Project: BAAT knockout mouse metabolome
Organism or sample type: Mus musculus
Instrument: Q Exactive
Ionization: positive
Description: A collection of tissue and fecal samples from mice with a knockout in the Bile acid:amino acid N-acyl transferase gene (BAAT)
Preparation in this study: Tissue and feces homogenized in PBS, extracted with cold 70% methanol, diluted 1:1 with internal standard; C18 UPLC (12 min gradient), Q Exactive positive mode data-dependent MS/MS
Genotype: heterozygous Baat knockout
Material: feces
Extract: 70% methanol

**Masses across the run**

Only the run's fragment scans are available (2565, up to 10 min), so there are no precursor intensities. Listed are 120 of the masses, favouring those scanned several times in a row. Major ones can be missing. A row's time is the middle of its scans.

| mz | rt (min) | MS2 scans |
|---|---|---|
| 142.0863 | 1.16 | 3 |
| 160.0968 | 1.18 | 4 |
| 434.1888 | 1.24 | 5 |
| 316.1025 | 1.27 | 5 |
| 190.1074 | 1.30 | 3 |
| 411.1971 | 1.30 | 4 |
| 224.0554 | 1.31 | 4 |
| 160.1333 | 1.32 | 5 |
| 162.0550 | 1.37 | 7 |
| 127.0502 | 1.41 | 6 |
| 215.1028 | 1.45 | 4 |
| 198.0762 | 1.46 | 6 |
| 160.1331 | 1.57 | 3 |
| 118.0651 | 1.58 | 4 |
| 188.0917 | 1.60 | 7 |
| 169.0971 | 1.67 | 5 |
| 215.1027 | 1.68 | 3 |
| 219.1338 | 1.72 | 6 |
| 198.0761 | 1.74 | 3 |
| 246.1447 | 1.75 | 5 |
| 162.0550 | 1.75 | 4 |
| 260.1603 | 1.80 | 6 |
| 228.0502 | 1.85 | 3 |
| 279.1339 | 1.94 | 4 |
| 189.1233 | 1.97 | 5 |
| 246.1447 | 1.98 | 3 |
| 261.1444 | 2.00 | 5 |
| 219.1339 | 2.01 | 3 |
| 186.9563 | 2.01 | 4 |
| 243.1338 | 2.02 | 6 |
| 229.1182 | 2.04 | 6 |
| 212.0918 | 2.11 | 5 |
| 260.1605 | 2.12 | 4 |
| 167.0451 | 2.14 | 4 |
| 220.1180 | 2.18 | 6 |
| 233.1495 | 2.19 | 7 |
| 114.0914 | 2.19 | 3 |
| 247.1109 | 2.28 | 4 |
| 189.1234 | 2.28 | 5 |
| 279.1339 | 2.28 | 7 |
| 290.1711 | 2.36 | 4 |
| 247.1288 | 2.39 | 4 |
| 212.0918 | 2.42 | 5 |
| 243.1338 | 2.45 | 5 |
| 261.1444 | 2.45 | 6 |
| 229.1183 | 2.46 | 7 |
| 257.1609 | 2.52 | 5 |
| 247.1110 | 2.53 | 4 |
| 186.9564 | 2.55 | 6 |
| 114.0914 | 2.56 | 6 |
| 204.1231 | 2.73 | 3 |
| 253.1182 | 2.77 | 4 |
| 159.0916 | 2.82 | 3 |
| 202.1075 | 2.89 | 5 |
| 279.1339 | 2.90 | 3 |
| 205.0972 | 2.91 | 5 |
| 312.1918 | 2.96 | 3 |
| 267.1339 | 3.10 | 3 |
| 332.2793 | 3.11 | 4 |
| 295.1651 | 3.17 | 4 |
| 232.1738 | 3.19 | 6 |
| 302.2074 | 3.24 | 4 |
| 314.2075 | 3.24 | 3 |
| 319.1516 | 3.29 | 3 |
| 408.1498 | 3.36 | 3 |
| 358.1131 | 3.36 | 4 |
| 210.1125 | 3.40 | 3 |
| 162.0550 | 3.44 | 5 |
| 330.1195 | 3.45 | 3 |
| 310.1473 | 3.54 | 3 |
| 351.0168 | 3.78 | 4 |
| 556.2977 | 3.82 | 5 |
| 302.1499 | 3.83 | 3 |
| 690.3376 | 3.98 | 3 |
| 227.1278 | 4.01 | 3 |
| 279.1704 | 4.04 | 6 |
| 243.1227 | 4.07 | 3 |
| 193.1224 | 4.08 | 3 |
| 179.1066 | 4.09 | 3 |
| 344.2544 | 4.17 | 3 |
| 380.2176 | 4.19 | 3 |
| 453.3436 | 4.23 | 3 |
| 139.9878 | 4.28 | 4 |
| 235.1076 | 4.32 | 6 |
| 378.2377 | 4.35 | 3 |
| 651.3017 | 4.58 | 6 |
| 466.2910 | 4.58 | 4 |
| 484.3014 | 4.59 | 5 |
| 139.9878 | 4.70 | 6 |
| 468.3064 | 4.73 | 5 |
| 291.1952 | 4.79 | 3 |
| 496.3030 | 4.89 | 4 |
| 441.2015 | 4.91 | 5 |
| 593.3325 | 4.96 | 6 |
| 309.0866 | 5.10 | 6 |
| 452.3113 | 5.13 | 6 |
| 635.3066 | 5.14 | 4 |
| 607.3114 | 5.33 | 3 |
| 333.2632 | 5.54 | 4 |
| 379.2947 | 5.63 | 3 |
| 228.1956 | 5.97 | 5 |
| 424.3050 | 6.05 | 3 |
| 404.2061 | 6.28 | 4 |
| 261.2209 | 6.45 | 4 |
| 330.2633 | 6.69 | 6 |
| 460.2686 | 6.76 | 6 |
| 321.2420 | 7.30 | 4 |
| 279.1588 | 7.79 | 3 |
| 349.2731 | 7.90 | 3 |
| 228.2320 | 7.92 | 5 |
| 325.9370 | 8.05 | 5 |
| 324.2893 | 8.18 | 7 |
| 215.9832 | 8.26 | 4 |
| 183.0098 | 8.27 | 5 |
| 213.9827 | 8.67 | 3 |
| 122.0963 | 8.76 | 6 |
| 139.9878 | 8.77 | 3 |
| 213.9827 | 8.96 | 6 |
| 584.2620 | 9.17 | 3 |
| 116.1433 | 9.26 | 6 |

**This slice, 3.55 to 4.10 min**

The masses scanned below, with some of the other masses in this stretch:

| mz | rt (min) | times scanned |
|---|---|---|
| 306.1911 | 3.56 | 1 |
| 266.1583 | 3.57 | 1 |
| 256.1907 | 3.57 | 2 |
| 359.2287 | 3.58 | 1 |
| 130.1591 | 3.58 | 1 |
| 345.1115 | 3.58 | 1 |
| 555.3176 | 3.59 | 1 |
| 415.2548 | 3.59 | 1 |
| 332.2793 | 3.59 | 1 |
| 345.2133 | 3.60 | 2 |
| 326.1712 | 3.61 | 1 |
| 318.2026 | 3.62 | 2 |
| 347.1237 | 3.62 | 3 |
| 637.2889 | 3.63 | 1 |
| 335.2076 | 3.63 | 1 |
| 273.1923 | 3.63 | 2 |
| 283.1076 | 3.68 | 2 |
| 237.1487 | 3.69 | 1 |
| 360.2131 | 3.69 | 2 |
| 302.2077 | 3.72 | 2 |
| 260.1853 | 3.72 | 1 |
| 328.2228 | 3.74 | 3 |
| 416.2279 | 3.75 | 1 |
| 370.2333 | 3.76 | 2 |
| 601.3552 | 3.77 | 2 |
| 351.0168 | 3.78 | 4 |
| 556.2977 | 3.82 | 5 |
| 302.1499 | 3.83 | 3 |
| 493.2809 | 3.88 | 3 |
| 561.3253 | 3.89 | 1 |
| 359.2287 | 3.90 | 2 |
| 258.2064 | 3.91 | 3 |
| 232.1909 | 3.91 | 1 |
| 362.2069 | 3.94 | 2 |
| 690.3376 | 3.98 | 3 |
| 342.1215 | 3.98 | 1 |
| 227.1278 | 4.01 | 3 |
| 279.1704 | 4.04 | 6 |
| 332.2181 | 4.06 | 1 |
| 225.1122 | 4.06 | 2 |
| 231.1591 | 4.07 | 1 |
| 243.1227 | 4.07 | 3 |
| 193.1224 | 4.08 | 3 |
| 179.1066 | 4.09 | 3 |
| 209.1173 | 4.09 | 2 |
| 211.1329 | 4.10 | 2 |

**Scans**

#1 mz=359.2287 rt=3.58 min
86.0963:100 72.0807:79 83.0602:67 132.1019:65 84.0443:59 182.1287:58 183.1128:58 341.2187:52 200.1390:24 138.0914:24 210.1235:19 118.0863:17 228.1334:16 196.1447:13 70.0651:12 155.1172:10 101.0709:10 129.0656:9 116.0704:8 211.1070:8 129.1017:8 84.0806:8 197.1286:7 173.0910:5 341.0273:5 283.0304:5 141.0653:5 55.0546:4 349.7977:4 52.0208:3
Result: Tentatively Gln-Val-Leu, CC(C)CC(NC(=O)C(NC(=O)C(N)CCC(N)=O)C(C)C)C(=O)O or a related isomer (C16H30N4O5, [M+H]+). Confidence 0.52.
Structure candidates for C16H30N4O5 [M+H]+, most likely first:
  Gln-Val-Leu, CC(C)CC(NC(=O)C(NC(=O)C(N)CCC(N)=O)C(C)C)C(=O)O, p=0.26
  Gln-Val-Ile, CCC(C)C(NC(=O)C(NC(=O)C(N)CCC(N)=O)C(C)C)C(=O)O, p=0.07
  not listed, p=0.67
Annotated peaks:
  55.0546 C4H7+
  70.0651 C4H8N+
  72.0807 C4H10N+
  83.0602 C4H7N2+
  84.0443 C4H6NO+
  84.0806 C5H10N+
  86.0963 C5H12N+
  101.0709 C4H9N2O+
  116.0704 C5H10NO2+
  118.0863 C5H12NO2+
  129.0656 C5H9N2O2+
  129.1017 C6H13N2O+
  132.1019 C6H14NO2+
  138.0914 C8H12NO+
  141.0653 C6H9N2O2+
  155.1172 C8H15N2O+
  173.0910 C7H13N2O3+
  182.1287 C9H16N3O+
  183.1128 C9H15N2O2+
  196.1447 C10H18N3O+
  197.1286 C10H17N2O2+
  200.1390 C9H18N3O2+
  210.1235 C10H16N3O2+
  211.1070 C10H15N2O3+
  228.1334 C10H18N3O3+
  341.2187 C16H29N4O4+ (loss of H2O)

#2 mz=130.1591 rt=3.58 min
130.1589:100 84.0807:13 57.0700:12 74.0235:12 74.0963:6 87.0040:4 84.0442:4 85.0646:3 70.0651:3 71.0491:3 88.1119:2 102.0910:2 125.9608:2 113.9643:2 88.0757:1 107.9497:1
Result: The ion is C8H20N+.

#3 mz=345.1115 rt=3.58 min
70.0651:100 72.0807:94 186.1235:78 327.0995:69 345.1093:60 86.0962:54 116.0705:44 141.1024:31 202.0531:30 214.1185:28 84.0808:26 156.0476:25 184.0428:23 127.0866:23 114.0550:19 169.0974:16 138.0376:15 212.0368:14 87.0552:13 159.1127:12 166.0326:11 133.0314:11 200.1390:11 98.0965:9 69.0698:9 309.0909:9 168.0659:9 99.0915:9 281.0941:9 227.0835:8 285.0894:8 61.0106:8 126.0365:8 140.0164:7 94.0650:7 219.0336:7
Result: Low-mass fragments fit 169.0974 C8H13N2O2+, 168.0659 C8H10NO3+, 159.1127 C7H15N2O2+, 141.1024 C7H13N2O+, 127.0866 C6H11N2O+, 116.0705 C5H10NO2+, 114.0550 C5H8NO2+, 99.0915 C5H11N2+, 98.0965 C6H12N+, 94.0650 C6H8N+, 87.0552 C3H7N2O+, 86.0962 C5H12N+, 84.0808 C5H10N+, 72.0807 C4H10N+, 70.0651 C4H8N+, 69.0698 C5H9+. Possible markers: 86.0962 (leucine or isoleucine immonium), 84.0808 (lysine or pipecolate immonium), 70.0651 (proline immonium).

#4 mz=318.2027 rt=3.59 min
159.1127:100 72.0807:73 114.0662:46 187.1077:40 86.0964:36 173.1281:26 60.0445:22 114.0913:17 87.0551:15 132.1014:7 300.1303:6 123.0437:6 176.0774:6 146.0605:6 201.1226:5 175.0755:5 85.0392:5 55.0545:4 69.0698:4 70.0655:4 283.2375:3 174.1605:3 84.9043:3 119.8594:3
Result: Ion C14H28N3O5+, likely [M+H]+ of C14H27N3O5; structure open. Confidence 0.96. Likely class: Carboxylic acids and derivatives.
Structure candidates for C14H27N3O5 [M+H]+, most likely first:
  Ser-Val-Ile, CCC(C)C(NC(=O)C(NC(=O)C(N)CO)C(C)C)C(=O)O, p=0.20
  Ser-Val-Leu, CC(C)CC(NC(=O)C(NC(=O)C(N)CO)C(C)C)C(=O)O, p=0.15
  Ser-Leu-Val, CC(C)CC(NC(=O)C(N)CO)C(=O)NC(C(=O)O)C(C)C, p=0.07
  not listed, p=0.58
Annotated peaks:
  55.0545 C4H7+
  60.0445 C2H6NO+
  72.0807 C4H10N+
  85.0392 C3H5N2O+
  86.0964 C5H12N+
  87.0551 C3H7N2O+
  114.0662 C4H8N3O+
  114.0913 C6H12NO+
  123.0437 C7H7O2+
  132.1014 C6H14NO2+
  146.0605 C9H8NO+
  159.1127 C7H15N2O2+
  173.1281 C8H17N2O2+
  175.0755 C11H11O2+
  187.1077 C8H15N2O3+
  201.1226 C9H17N2O3+

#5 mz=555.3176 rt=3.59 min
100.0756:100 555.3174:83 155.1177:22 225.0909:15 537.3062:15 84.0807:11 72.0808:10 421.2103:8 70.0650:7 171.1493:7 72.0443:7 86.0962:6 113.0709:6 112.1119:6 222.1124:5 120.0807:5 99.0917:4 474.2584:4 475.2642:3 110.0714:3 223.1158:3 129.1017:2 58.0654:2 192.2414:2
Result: Precursor loses H2O to 537.3062. Candidate ion formulas, none certain: C30H43N4O6+, score 0.54. If right, neutral C30H42N4O6, [M+H]+. Under C30H43N4O6+: fragments: 537.3062 C30H41N4O5+, 474.2584 C25H36N3O6+, 421.2103 C25H29N2O4+, 225.0909 C15H13O2+, 222.1124 C12H16NO3+, 171.1493 C9H19N2O+, 155.1177 C8H15N2O+, 120.0807 C8H10N+, 113.0709 C5H9N2O+, 112.1119 C7H14N+, 100.0756 C5H10NO+, 99.0917 C5H11N2+, 86.0962 C5H12N+, 84.0807 C5H10N+, 72.0808 C4H10N+, 72.0443 C3H6NO+, 70.0650 C4H8N+.

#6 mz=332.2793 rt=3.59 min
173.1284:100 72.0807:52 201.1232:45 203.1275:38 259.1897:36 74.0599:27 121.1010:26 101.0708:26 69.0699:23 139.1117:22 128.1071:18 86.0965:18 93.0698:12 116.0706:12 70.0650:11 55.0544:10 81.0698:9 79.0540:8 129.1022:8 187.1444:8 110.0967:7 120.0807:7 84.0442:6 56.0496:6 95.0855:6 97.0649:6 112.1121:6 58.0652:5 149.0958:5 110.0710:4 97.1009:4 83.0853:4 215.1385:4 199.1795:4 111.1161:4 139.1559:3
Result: The ion is C18H38NO4+. Confidence 1.00. Likely class: Fatty Acyls.
Annotated peaks:
  55.0544 C4H7+
  69.0699 C5H9+
  79.0540 C6H7+
  81.0698 C6H9+
  93.0698 C7H9+
  95.0855 C7H11+
  97.0649 C6H9O+
  121.1010 C9H13+
  139.1117 C9H15O+
  149.0958 C10H13O+
  203.1275 C10H19O4+
  259.1897 C14H27O4+ (loss of C4H11N)

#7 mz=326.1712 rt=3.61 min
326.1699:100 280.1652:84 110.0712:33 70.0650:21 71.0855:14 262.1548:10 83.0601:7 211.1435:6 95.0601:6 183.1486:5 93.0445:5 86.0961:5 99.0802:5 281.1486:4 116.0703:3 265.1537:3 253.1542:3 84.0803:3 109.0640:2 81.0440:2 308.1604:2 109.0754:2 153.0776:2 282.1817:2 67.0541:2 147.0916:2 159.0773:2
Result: Ion C15H24N3O5+, likely [M+H]+ of C15H23N3O5; structure open. A better scan would help confirm this. Confidence 0.85.
Structure candidates for C15H23N3O5 [M+H]+, most likely first:
  O=C(O)CCCCCCCC(=O)NC(Cc1cnc[nH]1)C(=O)O (in silico), p=0.12
  not listed, p=0.88
Annotated peaks:
  70.0650 C4H8N+
  71.0855 C5H11+
  83.0601 C4H7N2+
  86.0961 C5H12N+
  93.0445 C5H5N2+
  95.0601 C5H7N2+
  99.0802 C6H11O+
  110.0712 C5H8N3+
  116.0703 C5H10NO2+
  183.1486 C10H19N2O+
  211.1435 C11H19N2O2+
  262.1548 C14H20N3O2+ (loss of CH2O2 + H2O)
  265.1537 C14H21N2O3+ (loss of CH3NO2)
  280.1652 C14H22N3O3+ (loss of CH2O2)
  281.1486 C14H21N2O4+ (loss of CH3NO)
  326.1699 C15H24N3O5+ precursor

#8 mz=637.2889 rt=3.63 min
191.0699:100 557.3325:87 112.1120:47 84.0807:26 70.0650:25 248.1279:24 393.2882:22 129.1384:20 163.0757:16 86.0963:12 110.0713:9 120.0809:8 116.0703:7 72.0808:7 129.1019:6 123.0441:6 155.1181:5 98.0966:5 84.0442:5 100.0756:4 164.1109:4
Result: Precursor loses SO3 to 557.3325. Low-mass fragments fit 155.1181 C8H15N2O+, 129.1384 C7H17N2+, 129.1019 C6H13N2O+, 123.0441 C7H7O2+, 120.0809 C8H10N+, 116.0703 C5H10NO2+, 112.1120 C7H14N+, 110.0713 C5H8N3+, 98.0966 C6H12N+, 86.0963 C5H12N+, 84.0807 C5H10N+, 72.0808 C4H10N+, 70.0650 C4H8N+. Possible markers: 84.0807 (lysine or pipecolate immonium), 70.0650 (proline immonium).

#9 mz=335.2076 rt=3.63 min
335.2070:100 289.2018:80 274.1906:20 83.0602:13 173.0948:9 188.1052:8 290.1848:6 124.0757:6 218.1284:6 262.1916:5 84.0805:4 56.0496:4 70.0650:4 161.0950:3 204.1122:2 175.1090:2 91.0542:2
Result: Precursor loses CH2O2 to 289.2018. Candidate ion formulas, none certain: C17H27N4O3+, score 0.89. If right, neutral C17H26N4O3, [M+H]+. Under C17H27N4O3+: assigned ions: 289.2018 C16H25N4O+, 274.1906 C16H24N3O+, 262.1916 C15H24N3O+, 218.1284 C12H16N3O+, 124.0757 C7H10NO+, 84.0805 C5H10N+, 83.0602 C4H7N2+, 70.0650 C4H8N+, 56.0496 C3H6N+.

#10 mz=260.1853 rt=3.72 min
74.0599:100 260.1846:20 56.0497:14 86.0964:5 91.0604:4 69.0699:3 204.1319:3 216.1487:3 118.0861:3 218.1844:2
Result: Ion formula probably C13H26NO4+. Confidence 0.63.
Annotated peaks:
  56.0497 C3H6N+
  74.0599 C3H8NO+
  86.0964 C5H12N+
  260.1846 C13H26NO4+ precursor

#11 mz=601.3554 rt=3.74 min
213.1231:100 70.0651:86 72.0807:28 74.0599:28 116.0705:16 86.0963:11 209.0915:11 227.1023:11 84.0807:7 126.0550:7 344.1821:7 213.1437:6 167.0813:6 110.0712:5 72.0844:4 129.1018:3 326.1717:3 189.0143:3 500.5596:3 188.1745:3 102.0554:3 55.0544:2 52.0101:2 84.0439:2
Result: Ion formula probably C27H49N6O9+. Confidence 0.88.
Annotated peaks:
  70.0651 C4H8N+
  72.0807 C4H10N+
  74.0599 C3H8NO+
  84.0807 C5H10N+
  86.0963 C5H12N+
  110.0712 C5H8N3+
  116.0705 C5H10NO2+
  126.0550 C6H8NO2+
  167.0813 C8H11N2O2+
  209.0915 C10H13N2O3+
  213.1231 C10H17N2O3+
  227.1023 C10H15N2O4+
  344.1821 C15H26N3O6+

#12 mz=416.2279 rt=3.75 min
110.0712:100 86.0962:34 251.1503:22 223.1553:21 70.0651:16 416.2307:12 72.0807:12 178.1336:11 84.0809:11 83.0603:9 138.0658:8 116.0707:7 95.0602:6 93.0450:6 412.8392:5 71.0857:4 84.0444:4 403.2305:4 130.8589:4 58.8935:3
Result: Tentatively CC(C)CC(NC(=O)C(N)Cc1cnc[nH]1)C(=O)NC(Cc1ccccc1)C(=O)O or a related isomer (C21H29N5O4, [M+H]+). Confidence 0.52. Likely class: Polypeptides.
Structure candidates for C21H29N5O4 [M+H]+, most likely first:
  CC(C)CC(NC(=O)C(N)Cc1cnc[nH]1)C(=O)NC(Cc1ccccc1)C(=O)O, p=0.13
  CC(C)CC(N)C(=O)NC(Cc1cnc[nH]1)C(=O)NC(Cc1ccccc1)C(=O)O, p=0.09
  CCC(C)C(NC(=O)C(N)Cc1cnc[nH]1)C(=O)NC(Cc1ccccc1)C(=O)O, p=0.06
  not listed, p=0.72
Annotated peaks:
  70.0651 C4H8N+
  71.0857 C5H11+
  72.0807 C4H10N+
  83.0603 C4H7N2+
  84.0444 C4H6NO+
  84.0809 C5H10N+
  86.0962 C5H12N+
  93.0450 C5H5N2+
  95.0602 C5H7N2+
  110.0712 C5H8N3+
  116.0707 C5H10NO2+
  138.0658 C6H8N3O+
  178.1336 C10H16N3+
  223.1553 C11H19N4O+
  251.1503 C12H19N4O2+
  416.2307 C21H30N5O4+ precursor

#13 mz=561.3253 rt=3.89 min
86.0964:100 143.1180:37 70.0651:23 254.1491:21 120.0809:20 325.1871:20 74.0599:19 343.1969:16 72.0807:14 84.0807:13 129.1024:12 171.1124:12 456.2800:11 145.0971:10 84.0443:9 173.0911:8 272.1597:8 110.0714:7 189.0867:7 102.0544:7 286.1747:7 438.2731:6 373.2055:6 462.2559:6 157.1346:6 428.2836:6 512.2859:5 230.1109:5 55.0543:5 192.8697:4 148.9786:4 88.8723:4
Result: Low-mass fragments fit 145.0971 C6H13N2O2+, 143.1180 C7H15N2O+, 129.1024 C6H13N2O+, 120.0809 C8H10N+, 110.0714 C5H8N3+, 102.0544 C4H8NO2+, 86.0964 C5H12N+, 84.0807 C5H10N+, 84.0443 C4H6NO+, 74.0599 C3H8NO+, 72.0807 C4H10N+, 70.0651 C4H8N+. Possible markers: 120.0809 (phenylalanine immonium), 86.0964 (leucine or isoleucine immonium), 70.0651 (proline immonium).

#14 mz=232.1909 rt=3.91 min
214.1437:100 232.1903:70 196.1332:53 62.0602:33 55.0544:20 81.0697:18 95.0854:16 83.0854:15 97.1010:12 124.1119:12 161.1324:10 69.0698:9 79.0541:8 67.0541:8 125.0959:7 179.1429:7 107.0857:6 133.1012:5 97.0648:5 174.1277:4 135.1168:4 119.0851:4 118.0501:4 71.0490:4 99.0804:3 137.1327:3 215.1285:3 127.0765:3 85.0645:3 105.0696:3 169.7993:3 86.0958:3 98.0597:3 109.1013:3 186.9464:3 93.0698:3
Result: Ion formula probably C12H26NO3+.

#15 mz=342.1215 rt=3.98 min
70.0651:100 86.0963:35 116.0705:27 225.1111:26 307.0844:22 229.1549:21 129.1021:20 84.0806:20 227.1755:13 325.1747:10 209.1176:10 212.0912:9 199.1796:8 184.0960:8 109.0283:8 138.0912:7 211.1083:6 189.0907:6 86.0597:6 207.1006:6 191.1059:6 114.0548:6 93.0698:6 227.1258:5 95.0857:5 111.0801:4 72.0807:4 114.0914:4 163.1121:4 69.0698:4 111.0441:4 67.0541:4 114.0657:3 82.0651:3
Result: Ion formula probably C16H21KN3O3+. Another ion of the same compound would help confirm this. Confidence 0.58.
Annotated peaks:
  70.0651 C4H8N+
  84.0806 C5H10N+
  86.0597 C4H8NO+
  86.0963 C5H12N+
  93.0698 C7H9+
  95.0857 C7H11+
  109.0283 C6H5O2+
  111.0801 C7H11O+
  114.0548 C5H8NO2+
  116.0705 C5H10NO2+
  129.1021 C6H13N2O+
  138.0912 C8H12NO+
  184.0960 C9H14NO3+
  189.0907 C12H13O2+
  191.1059 C12H15O2+
  207.1006 C12H15O3+
  209.1176 C12H17O3+
  225.1111 C10H15N3O3+•
  307.0844 C16H16KN2O2+ (loss of H2O + NH3)

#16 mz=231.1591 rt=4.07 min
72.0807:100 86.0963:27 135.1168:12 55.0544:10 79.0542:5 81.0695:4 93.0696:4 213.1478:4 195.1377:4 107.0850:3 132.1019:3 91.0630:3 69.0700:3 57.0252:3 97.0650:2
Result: Low-mass fragments fit 86.0963 C5H12N+, 72.0807 C4H10N+, 55.0544 C4H7+. Possible markers: 86.0963 (leucine or isoleucine immonium).

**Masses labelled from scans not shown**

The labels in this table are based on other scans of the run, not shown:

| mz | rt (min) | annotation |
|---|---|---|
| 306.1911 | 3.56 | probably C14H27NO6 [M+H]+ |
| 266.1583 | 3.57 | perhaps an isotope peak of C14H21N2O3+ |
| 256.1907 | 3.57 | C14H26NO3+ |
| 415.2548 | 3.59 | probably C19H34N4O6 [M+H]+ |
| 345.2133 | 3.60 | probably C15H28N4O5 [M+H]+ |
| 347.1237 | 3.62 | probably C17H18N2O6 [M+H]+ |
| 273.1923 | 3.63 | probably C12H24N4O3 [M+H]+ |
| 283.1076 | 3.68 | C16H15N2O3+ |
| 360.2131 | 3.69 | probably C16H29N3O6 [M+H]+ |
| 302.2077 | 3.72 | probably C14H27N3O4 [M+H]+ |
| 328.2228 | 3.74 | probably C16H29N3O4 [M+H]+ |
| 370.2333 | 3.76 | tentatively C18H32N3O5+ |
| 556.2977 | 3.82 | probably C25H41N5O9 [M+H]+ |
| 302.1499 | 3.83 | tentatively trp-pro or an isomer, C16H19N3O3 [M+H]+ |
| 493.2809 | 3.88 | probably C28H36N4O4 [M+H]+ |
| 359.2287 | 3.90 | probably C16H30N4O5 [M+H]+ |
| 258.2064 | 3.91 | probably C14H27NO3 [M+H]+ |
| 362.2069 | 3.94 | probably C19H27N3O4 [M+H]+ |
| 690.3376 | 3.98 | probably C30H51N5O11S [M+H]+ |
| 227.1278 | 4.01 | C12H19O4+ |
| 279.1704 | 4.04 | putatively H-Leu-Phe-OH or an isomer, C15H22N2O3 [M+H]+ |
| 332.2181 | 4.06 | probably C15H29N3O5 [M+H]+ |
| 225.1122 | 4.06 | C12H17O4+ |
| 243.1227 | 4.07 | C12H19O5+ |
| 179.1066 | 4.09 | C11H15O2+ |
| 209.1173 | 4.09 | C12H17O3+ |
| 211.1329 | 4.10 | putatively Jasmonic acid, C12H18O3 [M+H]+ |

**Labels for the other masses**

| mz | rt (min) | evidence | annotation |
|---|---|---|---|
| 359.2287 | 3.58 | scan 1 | tentatively Gln-Val-Leu or an isomer, C16H30N4O5 [M+H]+ |
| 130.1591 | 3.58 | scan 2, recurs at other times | probably C8H20N+ (perhaps background, or a peak's tail) |
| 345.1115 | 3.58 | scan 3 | unknown |
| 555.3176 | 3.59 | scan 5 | unknown |
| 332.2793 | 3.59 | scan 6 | C18H38NO4+ |
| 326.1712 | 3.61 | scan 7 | probably C15H23N3O5 [M+H]+ |
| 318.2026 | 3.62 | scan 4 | probably C14H27N3O5 [M+H]+ |
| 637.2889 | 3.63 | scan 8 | unknown |
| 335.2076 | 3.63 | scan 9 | unknown |
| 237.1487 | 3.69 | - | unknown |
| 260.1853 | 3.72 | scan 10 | tentatively C13H26NO4+ |
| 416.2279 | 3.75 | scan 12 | tentatively CC(C)CC(NC(=O)C(N)Cc1cnc[nH]1)C(=O)NC(Cc1ccccc1)C(=O)O or an isomer, C21H29N5O4 [M+H]+ |
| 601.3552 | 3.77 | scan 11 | tentatively C27H49N6O9+ |
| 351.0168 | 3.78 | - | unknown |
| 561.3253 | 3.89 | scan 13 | unknown |
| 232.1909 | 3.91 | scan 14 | tentatively C12H26NO3+ |
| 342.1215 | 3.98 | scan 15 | tentatively C16H21KN3O3+ |
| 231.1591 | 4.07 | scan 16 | unknown |
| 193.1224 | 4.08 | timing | probably [M+H-H2O]+ of the molecule that gives 211.1329 (putatively Jasmonic acid) |

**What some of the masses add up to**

- At 4.10 min, 2 masses probably come from one molecule, putatively Jasmonic acid (C12H18O3): 211.1329 [M+H]+ and 193.1224 [M+H-H2O]+.